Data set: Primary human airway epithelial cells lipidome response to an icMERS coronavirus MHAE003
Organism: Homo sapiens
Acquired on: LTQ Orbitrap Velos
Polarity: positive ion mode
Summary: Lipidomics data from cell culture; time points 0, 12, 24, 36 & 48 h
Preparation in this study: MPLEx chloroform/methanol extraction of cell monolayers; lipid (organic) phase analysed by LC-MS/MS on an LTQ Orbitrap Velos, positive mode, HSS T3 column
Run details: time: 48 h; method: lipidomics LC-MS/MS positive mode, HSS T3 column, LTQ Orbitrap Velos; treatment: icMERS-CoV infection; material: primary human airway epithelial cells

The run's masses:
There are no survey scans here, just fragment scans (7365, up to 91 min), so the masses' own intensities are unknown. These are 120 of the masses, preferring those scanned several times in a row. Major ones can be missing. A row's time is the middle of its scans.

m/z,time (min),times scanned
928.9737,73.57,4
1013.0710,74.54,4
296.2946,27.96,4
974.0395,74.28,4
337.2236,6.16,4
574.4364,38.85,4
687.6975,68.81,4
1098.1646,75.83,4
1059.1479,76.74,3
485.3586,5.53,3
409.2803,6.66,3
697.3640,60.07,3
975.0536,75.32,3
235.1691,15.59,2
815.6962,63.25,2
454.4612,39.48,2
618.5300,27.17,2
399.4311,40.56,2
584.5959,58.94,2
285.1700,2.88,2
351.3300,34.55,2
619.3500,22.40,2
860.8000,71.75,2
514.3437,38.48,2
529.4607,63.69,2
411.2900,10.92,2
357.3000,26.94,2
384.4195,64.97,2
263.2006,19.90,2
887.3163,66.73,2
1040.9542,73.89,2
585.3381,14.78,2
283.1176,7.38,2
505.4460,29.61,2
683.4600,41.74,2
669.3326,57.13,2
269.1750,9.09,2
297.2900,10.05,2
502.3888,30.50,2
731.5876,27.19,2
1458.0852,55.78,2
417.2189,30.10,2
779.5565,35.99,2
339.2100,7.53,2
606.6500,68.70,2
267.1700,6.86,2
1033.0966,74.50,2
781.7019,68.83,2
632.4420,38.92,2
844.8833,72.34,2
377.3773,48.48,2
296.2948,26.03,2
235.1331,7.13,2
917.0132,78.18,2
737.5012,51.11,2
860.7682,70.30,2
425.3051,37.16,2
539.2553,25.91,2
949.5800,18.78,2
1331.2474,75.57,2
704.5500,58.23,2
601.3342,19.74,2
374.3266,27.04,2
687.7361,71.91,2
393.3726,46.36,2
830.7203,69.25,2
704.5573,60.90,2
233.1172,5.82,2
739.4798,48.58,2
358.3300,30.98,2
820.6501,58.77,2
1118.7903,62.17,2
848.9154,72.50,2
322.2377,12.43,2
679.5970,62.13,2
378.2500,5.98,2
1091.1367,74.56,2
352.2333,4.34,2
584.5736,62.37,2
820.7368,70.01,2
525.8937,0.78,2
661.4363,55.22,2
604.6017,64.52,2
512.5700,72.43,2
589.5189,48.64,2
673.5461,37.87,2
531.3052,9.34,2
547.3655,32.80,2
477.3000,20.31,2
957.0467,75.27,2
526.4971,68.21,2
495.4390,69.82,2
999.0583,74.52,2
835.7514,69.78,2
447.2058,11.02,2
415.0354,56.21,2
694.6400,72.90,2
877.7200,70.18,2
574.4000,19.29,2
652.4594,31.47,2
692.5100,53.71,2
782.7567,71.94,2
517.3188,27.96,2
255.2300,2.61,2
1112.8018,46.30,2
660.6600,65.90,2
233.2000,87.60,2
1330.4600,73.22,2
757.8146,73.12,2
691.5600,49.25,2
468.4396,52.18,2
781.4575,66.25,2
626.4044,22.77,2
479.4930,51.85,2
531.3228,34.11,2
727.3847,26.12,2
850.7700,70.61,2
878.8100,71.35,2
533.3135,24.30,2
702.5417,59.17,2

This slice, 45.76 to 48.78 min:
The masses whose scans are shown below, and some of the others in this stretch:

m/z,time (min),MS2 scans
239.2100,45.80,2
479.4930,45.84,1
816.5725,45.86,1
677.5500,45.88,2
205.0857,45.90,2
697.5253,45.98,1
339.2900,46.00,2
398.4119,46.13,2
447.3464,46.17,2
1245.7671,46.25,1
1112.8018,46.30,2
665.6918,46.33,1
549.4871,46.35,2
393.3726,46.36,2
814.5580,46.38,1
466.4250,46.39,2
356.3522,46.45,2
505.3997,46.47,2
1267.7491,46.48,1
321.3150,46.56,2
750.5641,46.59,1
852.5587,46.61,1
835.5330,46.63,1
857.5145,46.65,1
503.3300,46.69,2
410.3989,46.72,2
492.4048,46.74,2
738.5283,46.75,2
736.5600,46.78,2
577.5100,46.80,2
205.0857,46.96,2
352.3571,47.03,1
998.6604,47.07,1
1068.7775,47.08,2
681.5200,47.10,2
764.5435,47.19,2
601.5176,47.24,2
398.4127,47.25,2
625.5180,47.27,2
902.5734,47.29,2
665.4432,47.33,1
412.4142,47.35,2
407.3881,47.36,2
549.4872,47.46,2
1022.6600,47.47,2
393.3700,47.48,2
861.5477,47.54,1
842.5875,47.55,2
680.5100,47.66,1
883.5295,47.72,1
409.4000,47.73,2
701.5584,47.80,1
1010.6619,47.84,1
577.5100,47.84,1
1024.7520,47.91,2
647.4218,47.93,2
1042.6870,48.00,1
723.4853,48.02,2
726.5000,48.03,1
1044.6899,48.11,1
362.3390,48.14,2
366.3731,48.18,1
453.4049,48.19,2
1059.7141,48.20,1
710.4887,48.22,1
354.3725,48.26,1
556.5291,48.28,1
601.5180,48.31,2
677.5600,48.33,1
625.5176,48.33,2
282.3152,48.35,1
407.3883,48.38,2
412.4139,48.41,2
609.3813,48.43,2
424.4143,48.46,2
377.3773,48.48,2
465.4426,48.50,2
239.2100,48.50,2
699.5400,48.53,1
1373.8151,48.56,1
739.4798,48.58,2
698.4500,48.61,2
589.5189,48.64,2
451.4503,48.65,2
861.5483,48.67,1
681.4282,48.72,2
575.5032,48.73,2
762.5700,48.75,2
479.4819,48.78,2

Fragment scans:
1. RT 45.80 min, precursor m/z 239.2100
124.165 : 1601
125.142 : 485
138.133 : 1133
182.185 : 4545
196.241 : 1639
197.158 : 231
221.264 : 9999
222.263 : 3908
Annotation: Composition C14H27N2O+; not identified further. A better scan would help confirm this. Some main peaks are unassigned, so the spectrum may be mixed.

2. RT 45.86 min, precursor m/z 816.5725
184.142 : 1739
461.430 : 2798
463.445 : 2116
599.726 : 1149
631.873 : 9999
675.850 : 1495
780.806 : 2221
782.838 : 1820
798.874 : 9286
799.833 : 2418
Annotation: Tentative composition C44H83NO10P+. A better scan would help confirm this. Some main peaks are unassigned, so the spectrum may be mixed.

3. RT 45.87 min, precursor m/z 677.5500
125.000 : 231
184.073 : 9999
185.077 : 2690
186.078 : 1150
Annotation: Tentative composition C37H76N2O6P+. What was isolated is the M+2 isotope of that ion. Confidence 0.53.

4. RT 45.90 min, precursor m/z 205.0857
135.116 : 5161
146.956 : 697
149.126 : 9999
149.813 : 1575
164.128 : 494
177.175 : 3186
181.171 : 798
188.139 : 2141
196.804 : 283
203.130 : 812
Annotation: Tentative composition C12H13O3+. A better scan would help confirm this. Some main peaks are unassigned, so the spectrum may be mixed.

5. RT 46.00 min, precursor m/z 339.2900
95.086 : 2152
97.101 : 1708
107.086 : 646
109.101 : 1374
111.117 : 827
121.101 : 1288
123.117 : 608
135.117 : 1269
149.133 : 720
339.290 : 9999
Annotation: Ion C21H39O3+, likely [M+H-H2O]+ of C21H40O4; structure open. Confidence 0.84.
Peaks:
  95.086 C7H11+
  97.101 C7H13+
  107.086 C8H11+
  109.101 C8H13+
  111.117 C8H15+
  121.101 C9H13+
  123.117 C9H15+
  135.117 C10H15+
  149.133 C11H17+
  339.290 C21H39O3+ precursor

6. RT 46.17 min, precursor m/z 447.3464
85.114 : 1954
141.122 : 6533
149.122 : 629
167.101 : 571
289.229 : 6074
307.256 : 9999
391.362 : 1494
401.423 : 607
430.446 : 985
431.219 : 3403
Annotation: Tentative composition C28H47O4+. A better scan would help confirm this. Some main peaks are unassigned, so the spectrum may be mixed.

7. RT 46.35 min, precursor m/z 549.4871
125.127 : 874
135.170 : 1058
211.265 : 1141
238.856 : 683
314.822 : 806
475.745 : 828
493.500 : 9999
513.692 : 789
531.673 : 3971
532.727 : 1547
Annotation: Tentative composition C35H65O4+. Confidence 0.59.
Peaks:
  493.500 C33H65O2+

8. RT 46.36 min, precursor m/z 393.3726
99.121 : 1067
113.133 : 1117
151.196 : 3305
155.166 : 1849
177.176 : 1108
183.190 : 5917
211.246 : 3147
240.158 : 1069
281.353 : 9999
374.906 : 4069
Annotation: Tentative composition C26H49O2+. A better scan would help confirm this. Some main peaks are unassigned, so the spectrum may be mixed.

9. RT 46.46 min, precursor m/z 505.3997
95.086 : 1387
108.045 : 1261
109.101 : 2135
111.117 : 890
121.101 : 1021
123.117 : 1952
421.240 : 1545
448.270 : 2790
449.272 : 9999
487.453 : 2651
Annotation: By mass alone: 123.117 C9H15+, 121.101 C9H13+, 111.117 C8H15+, 109.101 C8H13+, 95.086 C7H11+.

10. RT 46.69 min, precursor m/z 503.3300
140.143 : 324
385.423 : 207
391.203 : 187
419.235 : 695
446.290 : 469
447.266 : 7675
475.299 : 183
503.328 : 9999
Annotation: Candidate ion formulas, none certain: C29H47N2O3S+ 0.26.

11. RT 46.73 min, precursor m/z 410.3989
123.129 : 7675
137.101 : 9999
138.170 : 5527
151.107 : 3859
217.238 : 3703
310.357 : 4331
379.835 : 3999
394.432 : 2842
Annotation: Tentative composition C26H52NO2+. A better scan would help confirm this. Some main peaks are unassigned, so the spectrum may be mixed.

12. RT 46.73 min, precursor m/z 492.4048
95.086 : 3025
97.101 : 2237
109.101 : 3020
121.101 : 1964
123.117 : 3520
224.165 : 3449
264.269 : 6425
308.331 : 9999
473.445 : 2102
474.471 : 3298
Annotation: Tentative composition C30H54NO4+. Confidence 0.61.
Peaks:
  95.086 C7H11+
  97.101 C7H13+
  109.101 C8H13+
  121.101 C9H13+
  123.117 C9H15+
  224.165 C13H22NO2+
  264.269 C18H34N+
  308.331 C21H42N+

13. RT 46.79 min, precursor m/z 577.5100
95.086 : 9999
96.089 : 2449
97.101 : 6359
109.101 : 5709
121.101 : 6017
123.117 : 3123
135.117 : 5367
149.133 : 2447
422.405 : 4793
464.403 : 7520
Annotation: By mass alone: 149.133 C11H17+, 135.117 C10H15+, 123.117 C9H15+, 121.101 C9H13+, 109.101 C8H13+, 97.101 C7H13+, 95.086 C7H11+.

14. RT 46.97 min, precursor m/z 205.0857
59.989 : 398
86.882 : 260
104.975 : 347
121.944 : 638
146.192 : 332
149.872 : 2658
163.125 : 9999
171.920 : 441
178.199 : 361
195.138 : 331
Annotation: Tentative composition C12H13O3+. A better scan would help confirm this. Some main peaks are unassigned, so the spectrum may be mixed.

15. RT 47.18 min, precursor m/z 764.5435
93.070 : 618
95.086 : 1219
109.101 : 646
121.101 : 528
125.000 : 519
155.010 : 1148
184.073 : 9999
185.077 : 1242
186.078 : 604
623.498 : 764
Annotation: Tentative composition C40H79NO10P+. A better scan would help confirm this. Confidence 0.73.
Peaks:
  93.070 C7H9+
  95.086 C7H11+
  109.101 C8H13+
  121.101 C9H13+
  125.000 C2H6O4P+
  155.010 C3H8O5P+
  184.073 C5H15NO4P+

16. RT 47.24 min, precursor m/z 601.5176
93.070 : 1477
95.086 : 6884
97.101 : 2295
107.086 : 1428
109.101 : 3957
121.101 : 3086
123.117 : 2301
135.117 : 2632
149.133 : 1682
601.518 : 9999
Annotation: Ion C39H69O4+, likely [M+H-H2O]+ of C39H70O5; structure open. Confidence 0.82.
Peaks:
  93.070 C7H9+
  95.086 C7H11+
  97.101 C7H13+
  107.086 C8H11+
  109.101 C8H13+
  121.101 C9H13+
  123.117 C9H15+
  135.117 C10H15+
  149.133 C11H17+
  601.518 C39H69O4+ precursor

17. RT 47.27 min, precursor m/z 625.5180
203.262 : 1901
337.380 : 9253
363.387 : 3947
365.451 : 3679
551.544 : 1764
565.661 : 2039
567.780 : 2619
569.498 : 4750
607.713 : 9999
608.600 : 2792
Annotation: Composition C41H69O4+; not identified further. A better scan would help confirm this.

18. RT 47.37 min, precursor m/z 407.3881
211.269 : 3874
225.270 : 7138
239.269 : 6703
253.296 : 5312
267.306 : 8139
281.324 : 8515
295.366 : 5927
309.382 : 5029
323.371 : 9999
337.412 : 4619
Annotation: Composition C27H51O2+; not identified further. A better scan would help confirm this. Some main peaks are unassigned, so the spectrum may be mixed.

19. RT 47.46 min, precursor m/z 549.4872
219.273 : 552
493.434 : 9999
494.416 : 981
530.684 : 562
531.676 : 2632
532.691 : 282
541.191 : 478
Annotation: Composition C35H65O4+; not identified further. A better scan would help confirm this. Some main peaks are unassigned, so the spectrum may be mixed.

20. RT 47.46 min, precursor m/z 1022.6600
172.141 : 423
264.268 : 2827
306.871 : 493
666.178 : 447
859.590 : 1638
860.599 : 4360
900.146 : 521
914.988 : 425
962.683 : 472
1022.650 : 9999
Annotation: Ion C52H96NO18+, likely [M+H-H2O]+ of C52H97NO19; structure open. Confidence 0.77.
Possible structures for C52H95NO18 [M+H]+ (probability):
  8% CCCCCCC=CCCCCCCCC(=O)NC(COC1OC(CO)C(OC2OC(CO)C(OC3OC(CO)C(O)C(O)C3O)C(O)C2O)C(O)C1O)C(O)C=CCCCCCCCCCCCCC
  6% CCCCCCCCCCCCCCCCCCCCCCC=CCCC=CC(O)C(COC1OC(CO)C(OC2OC(CO)C(OC3OC(CO)C(O)C(O)C3O)C(O)C2O)C(O)C1O)NC(=O)CC
  6% iGb3Cer d18:1/16:1, CCCCCCC=CCCCCCCCC(=O)NC(COC1OC(CO)C(OC2OC(CO)C(O)C(OC3OC(CO)C(O)C(O)C3O)C2O)C(O)C1O)C(O)C=CCCCCCCCCCCCCC
  5% CCCCCCCCCCCCCCCCCCCCCC=CCCC=CC(O)C(COC1OC(CO)C(OC2OC(CO)C(OC3OC(CO)C(O)C(O)C3O)C(O)C2O)C(O)C1O)NC(=O)CCC
  4% CCCCCCCCCCCCCCCCC=CCCC=CC(O)C(COC1OC(CO)C(OC2OC(CO)C(OC3OC(CO)C(O)C(O)C3O)C(O)C2O)C(O)C1O)NC(=O)CCCCCCCC
  71% other
Peaks:
  264.268 C18H34N+
  859.590 C50H83O11+

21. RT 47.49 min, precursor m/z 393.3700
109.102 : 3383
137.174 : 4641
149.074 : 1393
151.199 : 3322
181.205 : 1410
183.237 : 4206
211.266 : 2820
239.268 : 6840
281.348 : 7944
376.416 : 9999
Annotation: Tentative composition C26H49O2+. A better scan would help confirm this. Some main peaks are unassigned, so the spectrum may be mixed.

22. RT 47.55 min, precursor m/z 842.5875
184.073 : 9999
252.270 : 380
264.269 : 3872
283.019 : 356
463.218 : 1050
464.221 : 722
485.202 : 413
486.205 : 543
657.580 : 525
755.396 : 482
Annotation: Tentative composition C46H85NO10P+. A better scan would help confirm this. Confidence 0.71.
Peaks:
  184.073 C5H15NO4P+
  264.269 C18H34N+
  657.580 C43H77O4+

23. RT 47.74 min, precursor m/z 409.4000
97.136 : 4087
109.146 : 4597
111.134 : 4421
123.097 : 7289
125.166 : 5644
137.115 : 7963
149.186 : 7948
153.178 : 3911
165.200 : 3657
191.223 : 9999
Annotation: Composition C27H53O2+; not identified further. A better scan would help confirm this. Some main peaks are unassigned, so the spectrum may be mixed.

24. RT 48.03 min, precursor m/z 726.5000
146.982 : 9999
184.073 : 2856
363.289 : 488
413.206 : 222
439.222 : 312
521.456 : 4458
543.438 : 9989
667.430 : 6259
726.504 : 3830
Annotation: Ion C38H74NNaO8P+, likely [M+Na]+ of C38H74NO8P; structure open. Confidence 0.87. Likely class: Glycerophospholipids.
Peaks:
  146.982 C2H5NaO4P+
  667.430 C35H65NaO8P+
  726.504 C38H74NNaO8P+ precursor

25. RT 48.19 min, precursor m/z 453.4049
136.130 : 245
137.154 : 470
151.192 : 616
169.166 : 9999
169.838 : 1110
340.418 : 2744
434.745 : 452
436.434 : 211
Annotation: Composition C27H53N2O3+; not identified further. A better scan would help confirm this. Some main peaks are unassigned, so the spectrum may be mixed.

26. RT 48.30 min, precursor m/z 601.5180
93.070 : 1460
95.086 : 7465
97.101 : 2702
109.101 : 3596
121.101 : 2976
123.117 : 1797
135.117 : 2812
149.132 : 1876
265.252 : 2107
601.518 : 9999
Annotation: Ion C39H69O4+, likely [M+H-H2O]+ of C39H70O5; structure open. Confidence 0.84.
Peaks:
  93.070 C7H9+
  95.086 C7H11+
  97.101 C7H13+
  109.101 C8H13+
  121.101 C9H13+
  123.117 C9H15+
  135.117 C10H15+
  149.132 C11H17+
  265.252 C18H33O+
  601.518 C39H69O4+ precursor

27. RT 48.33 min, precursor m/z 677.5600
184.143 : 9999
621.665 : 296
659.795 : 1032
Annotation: Tentative composition C37H78N2O6P+. Another ion of the same compound would help confirm this. Some main peaks are unassigned, so the spectrum may be mixed.

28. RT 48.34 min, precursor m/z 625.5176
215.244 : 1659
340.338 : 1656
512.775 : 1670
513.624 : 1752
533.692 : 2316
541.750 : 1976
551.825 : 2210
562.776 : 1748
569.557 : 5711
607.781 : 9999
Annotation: Composition C41H69O4+; not identified further. A better scan would help confirm this.

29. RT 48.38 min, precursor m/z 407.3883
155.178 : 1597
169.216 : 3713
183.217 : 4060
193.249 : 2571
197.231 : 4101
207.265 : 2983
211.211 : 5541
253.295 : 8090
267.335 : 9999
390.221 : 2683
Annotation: Composition C27H51O2+; not identified further. A better scan would help confirm this. Some main peaks are unassigned, so the spectrum may be mixed.

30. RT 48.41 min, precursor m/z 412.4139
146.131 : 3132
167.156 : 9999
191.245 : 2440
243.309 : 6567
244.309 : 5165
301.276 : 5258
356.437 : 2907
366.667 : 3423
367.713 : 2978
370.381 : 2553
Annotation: Composition C26H54NO2+; not identified further. A better scan would help confirm this. Some main peaks are unassigned, so the spectrum may be mixed.

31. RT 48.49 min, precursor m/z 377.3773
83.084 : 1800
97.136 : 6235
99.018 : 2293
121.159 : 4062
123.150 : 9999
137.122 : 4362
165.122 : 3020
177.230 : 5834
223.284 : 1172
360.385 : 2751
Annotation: Tentative composition C26H49O+. A better scan would help confirm this. Some main peaks are unassigned, so the spectrum may be mixed.

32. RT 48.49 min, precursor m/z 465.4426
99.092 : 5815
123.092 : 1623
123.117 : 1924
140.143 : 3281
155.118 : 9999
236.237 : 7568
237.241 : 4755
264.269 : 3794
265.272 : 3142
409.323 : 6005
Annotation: Tentative composition C29H57N2O2+. Another ion of the same compound would help confirm this. Confidence 0.53.
Peaks:
  99.092 C5H11N2+
  123.092 C7H11N2+
  123.117 C9H15+
  140.143 C9H18N+
  155.118 C8H15N2O+
  236.237 C16H30N+
  264.269 C18H34N+

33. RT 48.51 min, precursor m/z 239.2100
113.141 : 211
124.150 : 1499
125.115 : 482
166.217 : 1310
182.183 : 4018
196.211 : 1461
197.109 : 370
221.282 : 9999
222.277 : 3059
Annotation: Composition C14H27N2O+; not identified further. A better scan would help confirm this. Some main peaks are unassigned, so the spectrum may be mixed.

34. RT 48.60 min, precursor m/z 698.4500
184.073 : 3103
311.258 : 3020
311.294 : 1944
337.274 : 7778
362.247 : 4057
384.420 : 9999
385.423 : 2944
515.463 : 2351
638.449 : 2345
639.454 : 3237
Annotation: Unknown.

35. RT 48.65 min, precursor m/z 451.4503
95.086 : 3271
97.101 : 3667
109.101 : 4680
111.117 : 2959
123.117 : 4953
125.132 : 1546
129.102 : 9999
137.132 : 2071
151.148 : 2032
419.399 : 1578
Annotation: By mass alone: 151.148 C11H19+, 137.132 C10H17+, 125.132 C9H17+, 123.117 C9H15+, 111.117 C8H15+, 109.101 C8H13+, 97.101 C7H13+, 95.086 C7H11+.

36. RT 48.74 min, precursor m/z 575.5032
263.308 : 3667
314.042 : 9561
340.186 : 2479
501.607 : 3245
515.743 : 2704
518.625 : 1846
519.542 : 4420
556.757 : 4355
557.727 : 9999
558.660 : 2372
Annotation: Composition C37H67O4+; not identified further. A better scan would help confirm this.

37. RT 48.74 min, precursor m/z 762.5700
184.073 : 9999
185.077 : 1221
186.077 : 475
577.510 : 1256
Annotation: Tentatively the lipid PC 33:1;O (C41H80NO9P, [M+H]+). Confidence 0.79.
Peaks:
  184.073 C5H15NO4P+

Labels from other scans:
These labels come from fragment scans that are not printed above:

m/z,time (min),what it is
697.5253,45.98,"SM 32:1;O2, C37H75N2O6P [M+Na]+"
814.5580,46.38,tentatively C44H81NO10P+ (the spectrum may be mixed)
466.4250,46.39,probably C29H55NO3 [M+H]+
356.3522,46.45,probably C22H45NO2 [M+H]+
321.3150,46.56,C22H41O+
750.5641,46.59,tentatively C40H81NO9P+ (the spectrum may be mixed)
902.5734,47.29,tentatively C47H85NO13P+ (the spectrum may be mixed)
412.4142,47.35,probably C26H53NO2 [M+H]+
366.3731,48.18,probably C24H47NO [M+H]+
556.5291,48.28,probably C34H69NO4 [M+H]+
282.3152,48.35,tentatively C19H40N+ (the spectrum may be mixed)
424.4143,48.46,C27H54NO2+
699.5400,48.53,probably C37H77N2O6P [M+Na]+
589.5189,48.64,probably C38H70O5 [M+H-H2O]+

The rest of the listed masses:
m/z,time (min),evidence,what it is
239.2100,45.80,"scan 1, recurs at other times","probably C14H27N2O+ (the spectrum may be mixed) (perhaps background, or a peak's tail)"
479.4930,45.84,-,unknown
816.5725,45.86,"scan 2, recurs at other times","tentatively C44H83NO10P+ (the spectrum may be mixed) (perhaps background, or a peak's tail)"
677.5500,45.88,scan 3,perhaps an isotope peak of C37H76N2O6P+
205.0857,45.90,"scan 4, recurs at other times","tentatively C12H13O3+ (the spectrum may be mixed) (perhaps background, or a peak's tail)"
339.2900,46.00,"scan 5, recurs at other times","probably C21H40O4 [M+H-H2O]+ (perhaps background, or a peak's tail)"
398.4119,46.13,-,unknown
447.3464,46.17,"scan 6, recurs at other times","tentatively C28H47O4+ (the spectrum may be mixed) (perhaps background, or a peak's tail)"
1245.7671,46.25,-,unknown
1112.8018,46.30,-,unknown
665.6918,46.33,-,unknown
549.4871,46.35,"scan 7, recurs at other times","tentatively C35H65O4+ (perhaps background, or a peak's tail)"
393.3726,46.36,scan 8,tentatively C26H49O2+ (the spectrum may be mixed)
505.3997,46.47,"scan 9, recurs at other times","unknown (perhaps background, or a peak's tail)"
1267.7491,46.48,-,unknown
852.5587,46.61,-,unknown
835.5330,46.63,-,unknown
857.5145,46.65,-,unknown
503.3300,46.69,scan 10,unknown
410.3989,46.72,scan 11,tentatively C26H52NO2+ (the spectrum may be mixed)
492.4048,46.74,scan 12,tentatively C30H54NO4+
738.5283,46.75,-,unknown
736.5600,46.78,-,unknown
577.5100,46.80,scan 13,unknown
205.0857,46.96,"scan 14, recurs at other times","tentatively C12H13O3+ (the spectrum may be mixed) (perhaps background, or a peak's tail)"
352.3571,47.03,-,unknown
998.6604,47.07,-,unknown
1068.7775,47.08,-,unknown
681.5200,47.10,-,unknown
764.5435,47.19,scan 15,tentatively C40H79NO10P+
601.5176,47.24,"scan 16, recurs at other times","probably C39H70O5 [M+H-H2O]+ (perhaps background, or a peak's tail)"
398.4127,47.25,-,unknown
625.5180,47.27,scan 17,probably C41H69O4+
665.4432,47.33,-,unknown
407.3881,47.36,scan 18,probably C27H51O2+ (the spectrum may be mixed)
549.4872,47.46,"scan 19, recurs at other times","probably C35H65O4+ (the spectrum may be mixed) (perhaps background, or a peak's tail)"
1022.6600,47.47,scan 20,probably C52H97NO19 [M+H-H2O]+
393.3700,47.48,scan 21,tentatively C26H49O2+ (the spectrum may be mixed)
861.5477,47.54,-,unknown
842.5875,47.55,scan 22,tentatively C46H85NO10P+
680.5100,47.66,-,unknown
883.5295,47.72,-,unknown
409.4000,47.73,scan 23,probably C27H53O2+ (the spectrum may be mixed)
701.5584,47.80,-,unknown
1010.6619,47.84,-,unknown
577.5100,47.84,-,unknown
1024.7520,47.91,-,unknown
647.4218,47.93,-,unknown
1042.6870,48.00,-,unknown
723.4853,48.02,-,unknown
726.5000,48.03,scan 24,probably C38H74NO8P [M+Na]+
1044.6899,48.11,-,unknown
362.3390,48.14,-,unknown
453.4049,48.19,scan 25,probably C27H53N2O3+ (the spectrum may be mixed)
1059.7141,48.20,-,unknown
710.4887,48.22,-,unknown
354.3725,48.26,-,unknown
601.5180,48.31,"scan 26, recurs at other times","probably C39H70O5 [M+H-H2O]+ (perhaps background, or a peak's tail)"
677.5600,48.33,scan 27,tentatively C37H78N2O6P+ (the spectrum may be mixed)
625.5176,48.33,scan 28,probably C41H69O4+
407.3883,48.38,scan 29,probably C27H51O2+ (the spectrum may be mixed)
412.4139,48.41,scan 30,probably C26H54NO2+ (the spectrum may be mixed)
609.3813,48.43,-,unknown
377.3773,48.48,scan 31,tentatively C26H49O+ (the spectrum may be mixed)
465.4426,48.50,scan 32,tentatively C29H57N2O2+
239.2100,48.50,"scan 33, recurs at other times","probably C14H27N2O+ (the spectrum may be mixed) (perhaps background, or a peak's tail)"
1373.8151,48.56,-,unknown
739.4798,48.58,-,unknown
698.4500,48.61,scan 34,unknown
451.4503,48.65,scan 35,unknown
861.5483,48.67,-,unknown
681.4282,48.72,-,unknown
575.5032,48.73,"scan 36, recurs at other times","probably C37H67O4+ (perhaps background, or a peak's tail)"
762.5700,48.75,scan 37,"tentatively PC 33:1;O, C41H80NO9P [M+H]+"
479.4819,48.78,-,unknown